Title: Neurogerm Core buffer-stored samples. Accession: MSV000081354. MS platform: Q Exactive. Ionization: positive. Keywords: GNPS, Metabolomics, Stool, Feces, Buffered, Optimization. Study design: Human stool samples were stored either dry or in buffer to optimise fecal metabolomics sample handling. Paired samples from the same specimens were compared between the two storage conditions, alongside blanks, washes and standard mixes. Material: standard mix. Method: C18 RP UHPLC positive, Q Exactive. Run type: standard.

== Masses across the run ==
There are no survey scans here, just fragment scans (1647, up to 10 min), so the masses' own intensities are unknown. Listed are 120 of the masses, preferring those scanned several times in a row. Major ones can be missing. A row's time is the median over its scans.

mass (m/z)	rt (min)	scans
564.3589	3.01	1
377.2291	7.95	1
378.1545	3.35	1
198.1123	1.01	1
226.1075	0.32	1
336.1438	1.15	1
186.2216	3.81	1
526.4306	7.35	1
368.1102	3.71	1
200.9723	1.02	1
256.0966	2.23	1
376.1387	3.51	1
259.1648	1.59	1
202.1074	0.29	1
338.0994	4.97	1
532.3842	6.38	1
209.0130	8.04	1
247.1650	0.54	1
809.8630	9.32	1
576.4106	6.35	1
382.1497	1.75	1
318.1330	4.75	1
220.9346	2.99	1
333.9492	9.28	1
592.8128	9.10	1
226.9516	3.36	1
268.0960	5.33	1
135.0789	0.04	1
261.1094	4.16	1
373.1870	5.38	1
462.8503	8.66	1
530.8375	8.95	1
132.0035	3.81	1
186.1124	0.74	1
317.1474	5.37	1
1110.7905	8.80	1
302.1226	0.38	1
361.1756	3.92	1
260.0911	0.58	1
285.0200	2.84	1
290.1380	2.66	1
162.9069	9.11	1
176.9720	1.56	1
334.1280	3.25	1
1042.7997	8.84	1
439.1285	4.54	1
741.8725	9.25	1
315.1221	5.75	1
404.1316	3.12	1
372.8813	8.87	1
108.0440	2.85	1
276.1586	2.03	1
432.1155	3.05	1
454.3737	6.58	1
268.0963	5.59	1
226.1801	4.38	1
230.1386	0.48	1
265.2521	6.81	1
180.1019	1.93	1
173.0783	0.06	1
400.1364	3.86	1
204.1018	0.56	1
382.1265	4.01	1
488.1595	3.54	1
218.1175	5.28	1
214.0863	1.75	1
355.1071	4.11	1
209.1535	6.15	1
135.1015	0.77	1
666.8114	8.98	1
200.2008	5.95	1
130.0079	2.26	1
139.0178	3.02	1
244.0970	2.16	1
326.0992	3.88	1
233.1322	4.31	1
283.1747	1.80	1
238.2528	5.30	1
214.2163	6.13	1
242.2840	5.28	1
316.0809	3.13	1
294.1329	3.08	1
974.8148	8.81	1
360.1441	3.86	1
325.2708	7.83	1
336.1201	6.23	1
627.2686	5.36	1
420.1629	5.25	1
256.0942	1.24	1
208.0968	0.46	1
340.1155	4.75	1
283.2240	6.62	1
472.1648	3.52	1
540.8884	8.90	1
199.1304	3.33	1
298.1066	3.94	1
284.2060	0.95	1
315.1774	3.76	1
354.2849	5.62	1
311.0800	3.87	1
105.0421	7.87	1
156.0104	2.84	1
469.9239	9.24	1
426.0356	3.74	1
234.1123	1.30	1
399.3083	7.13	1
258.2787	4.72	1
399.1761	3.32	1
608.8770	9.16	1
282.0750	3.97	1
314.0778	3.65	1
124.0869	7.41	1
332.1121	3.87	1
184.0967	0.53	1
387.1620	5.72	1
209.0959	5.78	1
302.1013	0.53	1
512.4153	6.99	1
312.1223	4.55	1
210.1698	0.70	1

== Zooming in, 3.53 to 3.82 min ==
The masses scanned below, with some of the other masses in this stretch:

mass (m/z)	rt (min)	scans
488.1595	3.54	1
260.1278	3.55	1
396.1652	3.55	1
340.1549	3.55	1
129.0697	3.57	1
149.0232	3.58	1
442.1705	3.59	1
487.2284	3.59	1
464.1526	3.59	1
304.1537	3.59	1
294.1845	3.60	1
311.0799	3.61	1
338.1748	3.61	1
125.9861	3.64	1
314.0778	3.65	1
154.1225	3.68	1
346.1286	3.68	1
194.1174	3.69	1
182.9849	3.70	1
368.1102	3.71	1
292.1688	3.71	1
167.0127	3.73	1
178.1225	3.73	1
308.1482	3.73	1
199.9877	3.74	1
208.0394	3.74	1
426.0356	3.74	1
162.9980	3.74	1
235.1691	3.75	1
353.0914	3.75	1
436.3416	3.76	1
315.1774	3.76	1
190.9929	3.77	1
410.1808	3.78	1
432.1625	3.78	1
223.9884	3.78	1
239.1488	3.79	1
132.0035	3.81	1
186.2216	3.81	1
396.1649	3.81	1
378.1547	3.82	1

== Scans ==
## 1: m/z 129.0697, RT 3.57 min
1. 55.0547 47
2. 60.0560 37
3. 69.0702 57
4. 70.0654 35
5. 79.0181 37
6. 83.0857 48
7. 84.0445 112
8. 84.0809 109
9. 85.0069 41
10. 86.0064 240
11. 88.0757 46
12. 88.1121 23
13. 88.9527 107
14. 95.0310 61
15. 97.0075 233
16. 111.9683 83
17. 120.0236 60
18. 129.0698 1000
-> Formula: undetermined. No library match.

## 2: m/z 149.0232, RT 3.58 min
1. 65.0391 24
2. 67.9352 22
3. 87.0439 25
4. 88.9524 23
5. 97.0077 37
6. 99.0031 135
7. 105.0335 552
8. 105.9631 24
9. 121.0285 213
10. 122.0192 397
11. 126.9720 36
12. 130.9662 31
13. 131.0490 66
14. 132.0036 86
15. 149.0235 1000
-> Composition C8H5O3+; not identified further. This scan alone may not settle the call.
Fragment ions:
- 65.0391 C5H5+ (C3O3 lost)
- 105.0335 C7H5O+ (CO2 lost)
- 121.0285 C7H5O2+ (CO lost)
- 149.0235 C8H5O3+ (precursor)

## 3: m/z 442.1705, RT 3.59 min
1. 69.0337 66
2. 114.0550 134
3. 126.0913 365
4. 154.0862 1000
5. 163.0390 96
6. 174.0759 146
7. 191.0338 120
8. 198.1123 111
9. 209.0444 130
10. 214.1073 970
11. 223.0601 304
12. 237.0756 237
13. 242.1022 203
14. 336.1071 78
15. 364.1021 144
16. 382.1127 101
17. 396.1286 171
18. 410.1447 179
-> Precursor ion composition C20H28NO10+; no structure assigned.
Fragment ions:
- 69.0337 C4H5O+
- 114.0550 C5H8NO2+
- 126.0913 C7H12NO+
- 154.0862 C8H12NO2+
- 163.0390 C9H7O3+
- 174.0759 C7H12NO4+
- 191.0338 C10H7O4+
- 198.1123 C10H16NO3+
- 209.0444 C10H9O5+
- 214.1073 C10H16NO4+
- 223.0601 C11H11O5+
- 237.0756 C12H13O5+
- 242.1022 C11H16NO5+
- 336.1071 C16H18NO7+ (C4H10O3 lost)
- 364.1021 C17H18NO8+
- 382.1127 C17H20NO9+ (C3H8O lost)
- 396.1286 C18H22NO9+ (C2H6O lost)
- 410.1447 C19H24NO9+ (CH4O lost)

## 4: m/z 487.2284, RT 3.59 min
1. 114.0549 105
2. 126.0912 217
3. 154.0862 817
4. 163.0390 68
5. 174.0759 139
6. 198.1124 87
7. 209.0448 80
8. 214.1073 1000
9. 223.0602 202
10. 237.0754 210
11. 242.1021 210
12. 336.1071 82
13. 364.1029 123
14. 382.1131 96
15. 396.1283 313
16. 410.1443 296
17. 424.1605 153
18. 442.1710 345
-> Precursor loses C2H7N to 442.1710. Formula: undetermined. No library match.

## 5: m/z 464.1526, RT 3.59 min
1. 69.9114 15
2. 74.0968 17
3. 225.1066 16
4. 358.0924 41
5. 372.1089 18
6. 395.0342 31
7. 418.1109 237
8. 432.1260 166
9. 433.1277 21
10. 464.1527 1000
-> Ion formula probably C20H27NNaO10+. Another ion of the same compound would help confirm this.
Fragment ions:
- 74.0968 C4H12N+
- 358.0924 C18H16NO7+
- 372.1089 C19H18NO7+
- 418.1109 C18H21NNaO9+ (C2H6O lost)
- 432.1260 C19H23NNaO9+ (CH4O lost)
- 464.1527 C20H27NNaO10+ (precursor)

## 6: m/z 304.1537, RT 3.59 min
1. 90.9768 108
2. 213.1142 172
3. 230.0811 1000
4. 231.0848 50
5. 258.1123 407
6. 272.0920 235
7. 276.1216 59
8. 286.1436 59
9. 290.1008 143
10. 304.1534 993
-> Likely formula C17H21NO4 ([M+H]+, ion C17H22NO4+).
Fragment ions:
- 213.1142 C14H15NO+•
- 230.0811 C13H12NO3+ (C4H10O lost)
- 258.1123 C15H16NO3+ (C2H6O lost)
- 276.1216 C15H18NO4+ (C2H4 lost)
- 286.1436 C17H20NO3+ (H2O lost)
- 304.1534 C17H22NO4+ (precursor)

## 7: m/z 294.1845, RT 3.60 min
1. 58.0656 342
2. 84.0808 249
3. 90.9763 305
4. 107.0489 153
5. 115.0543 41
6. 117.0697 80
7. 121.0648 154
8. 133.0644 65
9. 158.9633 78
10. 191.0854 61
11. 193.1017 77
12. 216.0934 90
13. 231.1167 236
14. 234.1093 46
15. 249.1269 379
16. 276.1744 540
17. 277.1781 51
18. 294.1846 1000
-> [M+H]+ of C20H23NO; best candidate, uncertain: E-10-Hydroxyamitriptyline, CN(C)CCC=C1c2ccccc2CC(O)c2ccccc21. Class: Dibenzocycloheptenes. This scan alone may not settle the call.
Candidates for C20H23NO [M+H]+, with the chance of each:
- E-10-Hydroxyamitriptyline, CN(C)CCC=C1c2ccccc2CC(O)c2ccccc21: 0.64
- CN(C)CCCC1(O)c2ccccc2C=Cc2ccccc21: 0.04
- other: 0.32
Fragment ions:
- 58.0656 C3H8N+
- 84.0808 C5H10N+
- 107.0489 C7H7O+ (C13H17N lost)
- 115.0543 C9H7+ (C11H17NO lost)
- 117.0697 C9H9+ (C11H15NO lost)
- 121.0648 C8H9O+ (C12H15N lost)
- 133.0644 C9H9O+ (C11H15N lost)
- 191.0854 C15H11+ (C5H13NO lost)
- 193.1017 C15H13+ (C5H11NO lost)
- 216.0934 C17H12+•
- 231.1167 C18H15+
- 249.1269 C18H17O+ (C2H7N lost)
- 276.1744 C20H22N+ (H2O lost)
- 294.1846 C20H24NO+ (precursor)

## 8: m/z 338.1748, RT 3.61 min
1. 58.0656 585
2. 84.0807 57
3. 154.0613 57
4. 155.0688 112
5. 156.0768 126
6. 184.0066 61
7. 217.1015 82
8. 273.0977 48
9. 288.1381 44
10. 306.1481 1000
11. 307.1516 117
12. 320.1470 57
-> Likely formula C21H23NO3 ([M+H]+, ion C21H24NO3+).
Fragment ions:
- 58.0656 C3H8N+
- 84.0807 C5H10N+
- 217.1015 C17H13+ (C4H11NO3 lost)
- 288.1381 C20H18NO+
- 306.1481 C20H20NO2+ (CH4O lost)

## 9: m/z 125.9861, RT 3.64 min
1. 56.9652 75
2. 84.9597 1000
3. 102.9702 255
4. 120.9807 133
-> Probably not a sample metabolite as such: calcium adduct ion, CaC3H4NO2+.

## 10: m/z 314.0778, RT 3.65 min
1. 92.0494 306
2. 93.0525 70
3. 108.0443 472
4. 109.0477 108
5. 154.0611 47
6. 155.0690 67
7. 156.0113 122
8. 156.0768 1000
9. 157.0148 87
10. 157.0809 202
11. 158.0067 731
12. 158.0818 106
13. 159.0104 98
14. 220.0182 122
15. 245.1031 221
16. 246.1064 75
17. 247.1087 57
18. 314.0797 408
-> Formula: undetermined. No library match.

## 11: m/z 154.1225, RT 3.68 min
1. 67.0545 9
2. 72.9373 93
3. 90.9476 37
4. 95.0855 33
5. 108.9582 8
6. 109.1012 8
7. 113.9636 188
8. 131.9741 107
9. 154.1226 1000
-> Composition C9H16NO+; not identified further.

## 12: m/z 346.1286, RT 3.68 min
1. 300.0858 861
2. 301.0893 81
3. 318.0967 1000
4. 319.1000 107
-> Likely formula C18H19NO6 ([M+H]+, ion C18H20NO6+).
Fragment ions:
- 300.0858 C16H14NO5+ (C2H6O lost)
- 318.0967 C16H16NO6+ (C2H4 lost)

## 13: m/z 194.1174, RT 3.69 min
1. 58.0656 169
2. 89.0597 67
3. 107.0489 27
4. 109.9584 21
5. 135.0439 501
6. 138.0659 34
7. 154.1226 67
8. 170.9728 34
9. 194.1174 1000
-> [M]+ of C11H16NO2; best candidate, uncertain: (4-carboxyphenyl)methyl-trimethylazanium, C[N+](C)(C)Cc1ccc(C(=O)O)cc1.
Candidates for C11H16NO2 [M]+, with the chance of each:
- (4-carboxyphenyl)methyl-trimethylazanium, C[N+](C)(C)Cc1ccc(C(=O)O)cc1: 0.55
- (3-carboxyphenyl)methyl-trimethylazanium, C[N+](C)(C)Cc1cccc(C(=O)O)c1: 0.06
- other: 0.39
Fragment ions:
- 58.0656 C3H8N+ (C8H8O2 lost)
- 107.0489 C7H7O+ (C4H9NO lost)
- 135.0439 C8H7O2+ (C3H9N lost)
- 194.1174 C11H16NO2+ (precursor)

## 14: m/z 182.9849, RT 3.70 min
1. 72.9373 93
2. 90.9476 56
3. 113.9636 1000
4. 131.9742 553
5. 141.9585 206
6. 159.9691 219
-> Likely inorganic or metal-containing ion.

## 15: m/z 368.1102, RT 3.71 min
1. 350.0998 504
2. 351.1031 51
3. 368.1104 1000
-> Appears at about the same time as scan 12, and together they fit one molecule, C18H19NO6, as [M+H]+ there and [M+Na]+ here. The ion is then C18H19NNaO6+.
Fragment ions:
- 350.0998 C18H17NNaO5+ (H2O lost)
- 368.1104 C18H19NNaO6+ (precursor)

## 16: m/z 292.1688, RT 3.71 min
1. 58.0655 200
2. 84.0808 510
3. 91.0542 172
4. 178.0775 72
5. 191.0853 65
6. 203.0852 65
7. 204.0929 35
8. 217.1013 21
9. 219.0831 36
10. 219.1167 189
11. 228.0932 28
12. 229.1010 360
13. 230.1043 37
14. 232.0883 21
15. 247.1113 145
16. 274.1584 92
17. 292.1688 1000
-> Likely formula C20H21NO ([M+H]+, ion C20H22NO+).
Candidates for C20H21NO [M+H]+, with the chance of each:
- CN(C)CCC=C1c2ccccc2C2OC2c2ccccc21: 0.24
- CN(C)CCC=C1c2ccccc2CC(=O)c2ccccc21 (in silico): 0.14
- other: 0.62
Fragment ions:
- 58.0655 C3H8N+
- 84.0808 C5H10N+
- 91.0542 C7H7+
- 178.0775 C14H10+•
- 191.0853 C15H11+ (C5H11NO lost)
- 203.0852 C16H11+ (C4H11NO lost)
- 217.1013 C17H13+ (C3H9NO lost)
- 219.1167 C17H15+ (C3H7NO lost)
- 229.1010 C18H13+
- 247.1113 C18H15O+ (C2H7N lost)
- 274.1584 C20H20N+ (H2O lost)
- 292.1688 C20H22NO+ (precursor)

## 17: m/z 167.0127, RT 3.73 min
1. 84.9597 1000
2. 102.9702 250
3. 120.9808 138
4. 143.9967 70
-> Likely inorganic or metal-containing ion.

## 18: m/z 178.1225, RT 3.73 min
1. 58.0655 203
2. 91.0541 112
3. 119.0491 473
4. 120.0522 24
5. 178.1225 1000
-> Composition C11H16NO+; not identified further. Class: Benzene and substituted derivatives.
Candidates for C11H16NO [M]+, with the chance of each:
- (3-formylphenyl)methyl-trimethylazanium, C[N+](C)(C)Cc1cccc(C=O)c1: 0.34
- (2-formylphenyl)methyl-trimethylazanium, C[N+](C)(C)Cc1ccccc1C=O: 0.27
- trimethyl(phenacyl)azanium, C[N+](C)(C)CC(=O)c1ccccc1: 0.16
- (4-formylphenyl)methyl-trimethylazanium, C[N+](C)(C)Cc1ccc(C=O)cc1: 0.04
- other: 0.19
Fragment ions:
- 58.0655 C3H8N+ (C8H8O lost)
- 91.0541 C7H7+ (C4H9NO lost)
- 119.0491 C8H7O+ (C3H9N lost)
- 178.1225 C11H16NO+ (precursor)

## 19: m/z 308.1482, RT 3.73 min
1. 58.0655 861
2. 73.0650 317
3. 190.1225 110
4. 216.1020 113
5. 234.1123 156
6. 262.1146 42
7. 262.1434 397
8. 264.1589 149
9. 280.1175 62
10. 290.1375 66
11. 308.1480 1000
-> Likely formula C16H21NO5 ([M+H]+, ion C16H22NO5+).
Fragment ions:
- 58.0655 C3H8N+
- 73.0650 C4H9O+
- 190.1225 C12H16NO+ (C4H6O4 lost)
- 216.1020 C13H14NO2+ (C3H8O3 lost)
- 234.1123 C13H16NO3+ (C3H6O2 lost)
- 262.1434 C15H20NO3+ (CH2O2 lost)
- 264.1589 C15H22NO3+ (CO2 lost)
- 280.1175 C14H18NO5+ (C2H4 lost)
- 290.1375 C16H20NO4+ (H2O lost)
- 308.1480 C16H22NO5+ (precursor)

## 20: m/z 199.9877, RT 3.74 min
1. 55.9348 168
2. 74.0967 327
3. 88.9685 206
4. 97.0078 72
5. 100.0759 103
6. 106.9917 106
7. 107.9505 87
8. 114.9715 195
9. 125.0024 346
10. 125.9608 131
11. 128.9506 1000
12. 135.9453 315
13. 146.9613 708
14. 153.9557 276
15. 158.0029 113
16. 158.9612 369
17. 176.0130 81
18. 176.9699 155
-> Probably not a sample metabolite as such: iron adduct ion, FeC5H8N2O3+.

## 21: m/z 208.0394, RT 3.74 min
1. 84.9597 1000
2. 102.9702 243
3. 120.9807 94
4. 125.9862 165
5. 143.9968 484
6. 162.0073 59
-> Probably not a sample metabolite as such: calcium adduct ion, CaC7H10N3O2+.

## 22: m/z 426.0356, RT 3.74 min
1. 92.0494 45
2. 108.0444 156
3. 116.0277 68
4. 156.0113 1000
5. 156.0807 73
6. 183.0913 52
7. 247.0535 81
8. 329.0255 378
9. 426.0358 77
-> Likely formula C15H15N5O4S3 ([M+H]+, ion C15H16N5O4S3+).
Candidates for C15H15N5O4S3 [M+H]+, with the chance of each:
- Cc1nnc(NS(=O)(=O)c2ccc(NS(=O)(=O)c3ccc(N)cc3)cc2)s1 (in silico): 0.22
- other: 0.78
Fragment ions:
- 92.0494 C6H6N+
- 108.0444 C6H6NO+
- 116.0277 C3H6N3S+
- 156.0113 C6H6NO2S+
- 156.0807 C11H10N+
- 247.0535 C12H11N2O2S+ (C3H5N3O2S2 lost)
- 329.0255 C10H11N5O4S2+•
- 426.0358 C15H16N5O4S3+ (precursor)

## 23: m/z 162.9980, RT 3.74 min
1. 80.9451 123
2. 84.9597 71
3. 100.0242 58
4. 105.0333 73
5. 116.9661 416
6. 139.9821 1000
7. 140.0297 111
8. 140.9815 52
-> Likely inorganic or metal-containing ion.

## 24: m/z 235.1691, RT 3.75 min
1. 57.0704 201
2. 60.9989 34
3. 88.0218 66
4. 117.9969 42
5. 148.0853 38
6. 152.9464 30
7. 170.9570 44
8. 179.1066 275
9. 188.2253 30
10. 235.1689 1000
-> [M+H]+ of C15H22O2, probably 3,5-Ditert-butyl-4-hydroxybenzaldehyde, CC(C)(C)c1cc(C=O)cc(C(C)(C)C)c1O. This scan alone may not settle the call.
Candidates for C15H22O2 [M+H]+, with the chance of each:
- 3,5-Ditert-butyl-4-hydroxybenzaldehyde, CC(C)(C)c1cc(C=O)cc(C(C)(C)C)c1O: 0.82
- 3,5-Di-tert-butylsalicylaldehyde, CC(C)(C)c1cc(C=O)c(O)c(C(C)(C)C)c1: 0.06
- other: 0.12
Fragment ions:
- 57.0704 C4H9+ (C11H14O2 lost)
- 179.1066 C11H15O2+ (C4H8 lost)
- 235.1689 C15H23O2+ (precursor)

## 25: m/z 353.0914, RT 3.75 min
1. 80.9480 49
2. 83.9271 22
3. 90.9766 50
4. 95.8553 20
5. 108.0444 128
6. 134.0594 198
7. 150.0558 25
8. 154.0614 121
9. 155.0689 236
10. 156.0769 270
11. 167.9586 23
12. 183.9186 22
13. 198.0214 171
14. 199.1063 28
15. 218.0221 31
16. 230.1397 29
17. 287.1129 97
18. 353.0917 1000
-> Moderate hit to N4-Acetylsulfadimethoxine, COc1cc(OC)nc(NS(=O)(=O)c2ccc(NC(C)=O)cc2)n1; C14H16N4O5S as [M+H]+. The formula is firmer than the structure. Belongs to Benzene and substituted derivatives.
Fragment ions:
- 108.0444 C6H6NO+
- 134.0594 C8H8NO+
- 150.0558 C8H8NO2+
- 154.0614 C6H8N3O2+ (C8H9NO3S lost)
- 155.0689 C6H9N3O2+•
- 156.0769 C6H10N3O2+ (C8H7NO3S lost)
- 198.0214 C8H8NO3S+ (C6H9N3O2 lost)
- 287.1129 C14H15N4O3+ (H2O2S lost)
- 353.0917 C14H17N4O5S+ (precursor)

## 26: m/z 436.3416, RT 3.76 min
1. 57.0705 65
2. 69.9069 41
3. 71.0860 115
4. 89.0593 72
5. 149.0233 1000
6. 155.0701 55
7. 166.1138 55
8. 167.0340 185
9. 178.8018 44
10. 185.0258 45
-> Likely formula C26H42O4 ([M+NH4]+, ion C26H46NO4+). Class: Benzene and substituted derivatives.
Candidates for C26H42O4 [M+NH4]+, with the chance of each:
- Dinonyl phthalate, CCCCCCCCCOC(=O)c1ccccc1C(=O)OCCCCCCCCC: 0.11
- Octyl decyl phthalate, CCCCCCCCCCOC(=O)c1ccccc1C(=O)OCCCCCCCC: 0.05
- 1-O-heptyl 2-O-undecyl benzene-1,2-dicarboxylate, CCCCCCCCCCCOC(=O)c1ccccc1C(=O)OCCCCCCC: 0.04
- bis(2-ethylheptyl) benzene-1,2-dicarboxylate, CCCCCC(CC)COC(=O)c1ccccc1C(=O)OCC(CC)CCCCC: 0.03
- other: 0.77
Fragment ions:
- 57.0705 C4H9+
- 71.0860 C5H11+
- 149.0233 C8H5O3+
- 155.0701 C8H11O3+
- 167.0340 C8H7O4+

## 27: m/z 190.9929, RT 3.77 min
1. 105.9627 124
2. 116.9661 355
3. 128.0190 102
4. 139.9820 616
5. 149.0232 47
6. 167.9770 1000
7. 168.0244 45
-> Likely inorganic or metal-containing ion.

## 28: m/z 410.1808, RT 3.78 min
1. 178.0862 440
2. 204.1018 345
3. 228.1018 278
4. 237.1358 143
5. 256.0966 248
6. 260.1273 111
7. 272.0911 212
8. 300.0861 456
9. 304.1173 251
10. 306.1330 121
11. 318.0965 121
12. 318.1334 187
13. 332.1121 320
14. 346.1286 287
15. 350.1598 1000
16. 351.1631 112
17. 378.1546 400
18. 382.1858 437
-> Likely formula C20H27NO8 ([M+H]+, ion C20H28NO8+).
Fragment ions:
- 178.0862 C10H12NO2+
- 204.1018 C12H14NO2+
- 228.1018 C14H14NO2+ (C6H14O6 lost)
- 237.1358 C13H19NO3+•
- 260.1273 C15H18NO3+ (C5H10O5 lost)
- 304.1173 C16H18NO5+ (C4H10O3 lost)
- 306.1330 C16H20NO5+ (C4H8O3 lost)
- 318.1334 C17H20NO5+ (C3H8O3 lost)
- 332.1121 C17H18NO6+
- 346.1286 C18H20NO6+
- 350.1598 C18H24NO6+ (C2H4O2 lost)
- 378.1546 C19H24NO7+ (CH4O lost)
- 382.1858 C19H28NO7+ (CO lost)

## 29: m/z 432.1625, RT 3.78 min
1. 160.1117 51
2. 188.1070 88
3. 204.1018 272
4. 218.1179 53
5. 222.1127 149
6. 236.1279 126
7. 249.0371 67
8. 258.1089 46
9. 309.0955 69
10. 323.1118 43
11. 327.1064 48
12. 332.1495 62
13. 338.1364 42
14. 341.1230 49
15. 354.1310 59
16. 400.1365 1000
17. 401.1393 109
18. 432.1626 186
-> Appears at about the same time as scan 28, and the two masses fit one molecule, C20H27NO8, as [M+H]+ there and [M+Na]+ here. So this ion is probably C20H27NNaO8+.
Fragment ions:
- 160.1117 C11H14N+
- 188.1070 C12H14NO+
- 204.1018 C12H14NO2+
- 218.1179 C13H16NO2+
- 222.1127 C12H16NO3+
- 236.1279 C13H18NO3+ (C7H9NaO5 lost)
- 249.0371 C10H10NaO6+ (C10H17NO2 lost)
- 258.1089 C13H17NNaO3+ (C7H10O5 lost)
- 332.1495 C18H22NO5+ (C2H5NaO3 lost)
- 338.1364 C18H21NNaO4+ (C2H6O4 lost)
- 341.1230 C16H21O8+ (C4H6NNa lost)
- 354.1310 C18H21NNaO5+ (C2H6O3 lost)
- 400.1365 C19H23NNaO7+ (CH4O lost)
- 432.1626 C20H27NNaO8+ (precursor)

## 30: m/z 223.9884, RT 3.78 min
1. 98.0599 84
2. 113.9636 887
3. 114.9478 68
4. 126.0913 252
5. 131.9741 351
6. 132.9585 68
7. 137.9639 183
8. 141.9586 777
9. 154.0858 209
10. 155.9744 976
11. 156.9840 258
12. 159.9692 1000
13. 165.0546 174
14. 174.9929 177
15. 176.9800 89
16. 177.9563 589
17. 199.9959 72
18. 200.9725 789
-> Likely inorganic or metal-containing ion.

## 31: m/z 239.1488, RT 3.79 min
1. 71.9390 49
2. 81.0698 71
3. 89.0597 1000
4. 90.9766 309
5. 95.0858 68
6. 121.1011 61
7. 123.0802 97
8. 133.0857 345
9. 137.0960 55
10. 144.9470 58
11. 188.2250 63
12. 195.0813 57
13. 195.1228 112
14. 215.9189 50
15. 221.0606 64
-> [M+H]+ of C10H22O6; best candidate, uncertain: pentaethylene glycol, OCCOCCOCCOCCOCCO.
Candidates for C10H22O6 [M+H]+, with the chance of each:
- pentaethylene glycol, OCCOCCOCCOCCOCCO: 0.61
- other: 0.39
Fragment ions:
- 81.0698 C6H9+
- 89.0597 C4H9O2+ (C6H14O4 lost)
- 95.0858 C7H11+
- 121.1011 C9H13+
- 123.0802 C8H11O+
- 133.0857 C6H13O3+ (C4H10O3 lost)
- 137.0960 C9H13O+
- 195.1228 C8H19O5+ (C2H4O lost)

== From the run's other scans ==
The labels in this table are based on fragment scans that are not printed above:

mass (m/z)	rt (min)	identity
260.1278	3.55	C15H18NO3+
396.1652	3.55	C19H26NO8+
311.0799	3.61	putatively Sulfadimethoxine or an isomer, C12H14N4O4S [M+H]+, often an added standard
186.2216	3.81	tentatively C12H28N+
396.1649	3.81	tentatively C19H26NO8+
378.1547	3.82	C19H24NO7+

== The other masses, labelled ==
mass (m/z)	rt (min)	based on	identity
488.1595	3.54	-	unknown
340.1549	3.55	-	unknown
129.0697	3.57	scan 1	unknown
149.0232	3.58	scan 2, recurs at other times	probably C8H5O3+ (perhaps background, or a peak's tail)
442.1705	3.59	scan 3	C20H28NO10+
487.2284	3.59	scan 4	unknown
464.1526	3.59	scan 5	tentatively C20H27NNaO10+
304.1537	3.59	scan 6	probably C17H21NO4 [M+H]+
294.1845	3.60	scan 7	tentatively E-10-Hydroxyamitriptyline, C20H23NO [M+H]+
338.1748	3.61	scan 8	probably C21H23NO3 [M+H]+
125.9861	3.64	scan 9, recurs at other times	probably a calcium adduct ion (perhaps background, or a peak's tail)
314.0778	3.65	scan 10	unknown
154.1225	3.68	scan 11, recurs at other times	probably C9H16NO+ (perhaps background, or a peak's tail)
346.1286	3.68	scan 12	probably C18H19NO6 [M+H]+
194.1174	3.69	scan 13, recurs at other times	tentatively (4-carboxyphenyl)methyl-trimethylazanium, C11H16NO2 [M]+, usually a lab contaminant (perhaps background, or a peak's tail)
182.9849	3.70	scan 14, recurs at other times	probably an inorganic or metal-containing ion (perhaps background, or a peak's tail)
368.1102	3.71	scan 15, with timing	probably [M+Na]+ of the molecule that gives 346.1286 (C18H19NO6)
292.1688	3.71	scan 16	probably C20H21NO [M+H]+
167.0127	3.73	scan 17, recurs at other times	probably an inorganic or metal-containing ion (perhaps background, or a peak's tail)
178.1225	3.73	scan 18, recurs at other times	C11H16NO+ (perhaps background, or a peak's tail)
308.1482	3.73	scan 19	probably C16H21NO5 [M+H]+
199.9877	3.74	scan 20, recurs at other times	probably an iron adduct ion (perhaps background, or a peak's tail)
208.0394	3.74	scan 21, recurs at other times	probably a calcium adduct ion (perhaps background, or a peak's tail)
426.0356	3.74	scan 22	probably C15H15N5O4S3 [M+H]+
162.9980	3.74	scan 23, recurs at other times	probably an inorganic or metal-containing ion (perhaps background, or a peak's tail)
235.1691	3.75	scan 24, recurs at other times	likely 3,5-Ditert-butyl-4-hydroxybenzaldehyde, C15H22O2 [M+H]+, usually a lab contaminant (perhaps background, or a peak's tail)
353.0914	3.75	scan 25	tentatively N4-Acetylsulfadimethoxine or an isomer, C14H16N4O5S [M+H]+
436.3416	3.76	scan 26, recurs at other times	probably C26H42O4 [M+NH4]+ (perhaps background, or a peak's tail)
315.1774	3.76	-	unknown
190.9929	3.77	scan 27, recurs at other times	probably an inorganic or metal-containing ion (perhaps background, or a peak's tail)
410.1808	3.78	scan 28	probably C20H27NO8 [M+H]+
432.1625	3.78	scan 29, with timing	probably [M+Na]+ of the molecule that gives 410.1808 (C20H27NO8)
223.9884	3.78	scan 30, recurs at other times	probably an inorganic or metal-containing ion (perhaps background, or a peak's tail)
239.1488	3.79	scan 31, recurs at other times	tentatively pentaethylene glycol, C10H22O6 [M+H]+, usually a lab contaminant (perhaps background, or a peak's tail)
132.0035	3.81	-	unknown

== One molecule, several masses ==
- At 3.68 min, 2 masses probably come from one molecule, C18H19NO6: 346.1286 [M+H]+ and 368.1102 [M+Na]+.
- At 3.78 min, 2 masses probably come from one molecule, C20H27NO8: 410.1808 [M+H]+ and 432.1625 [M+Na]+.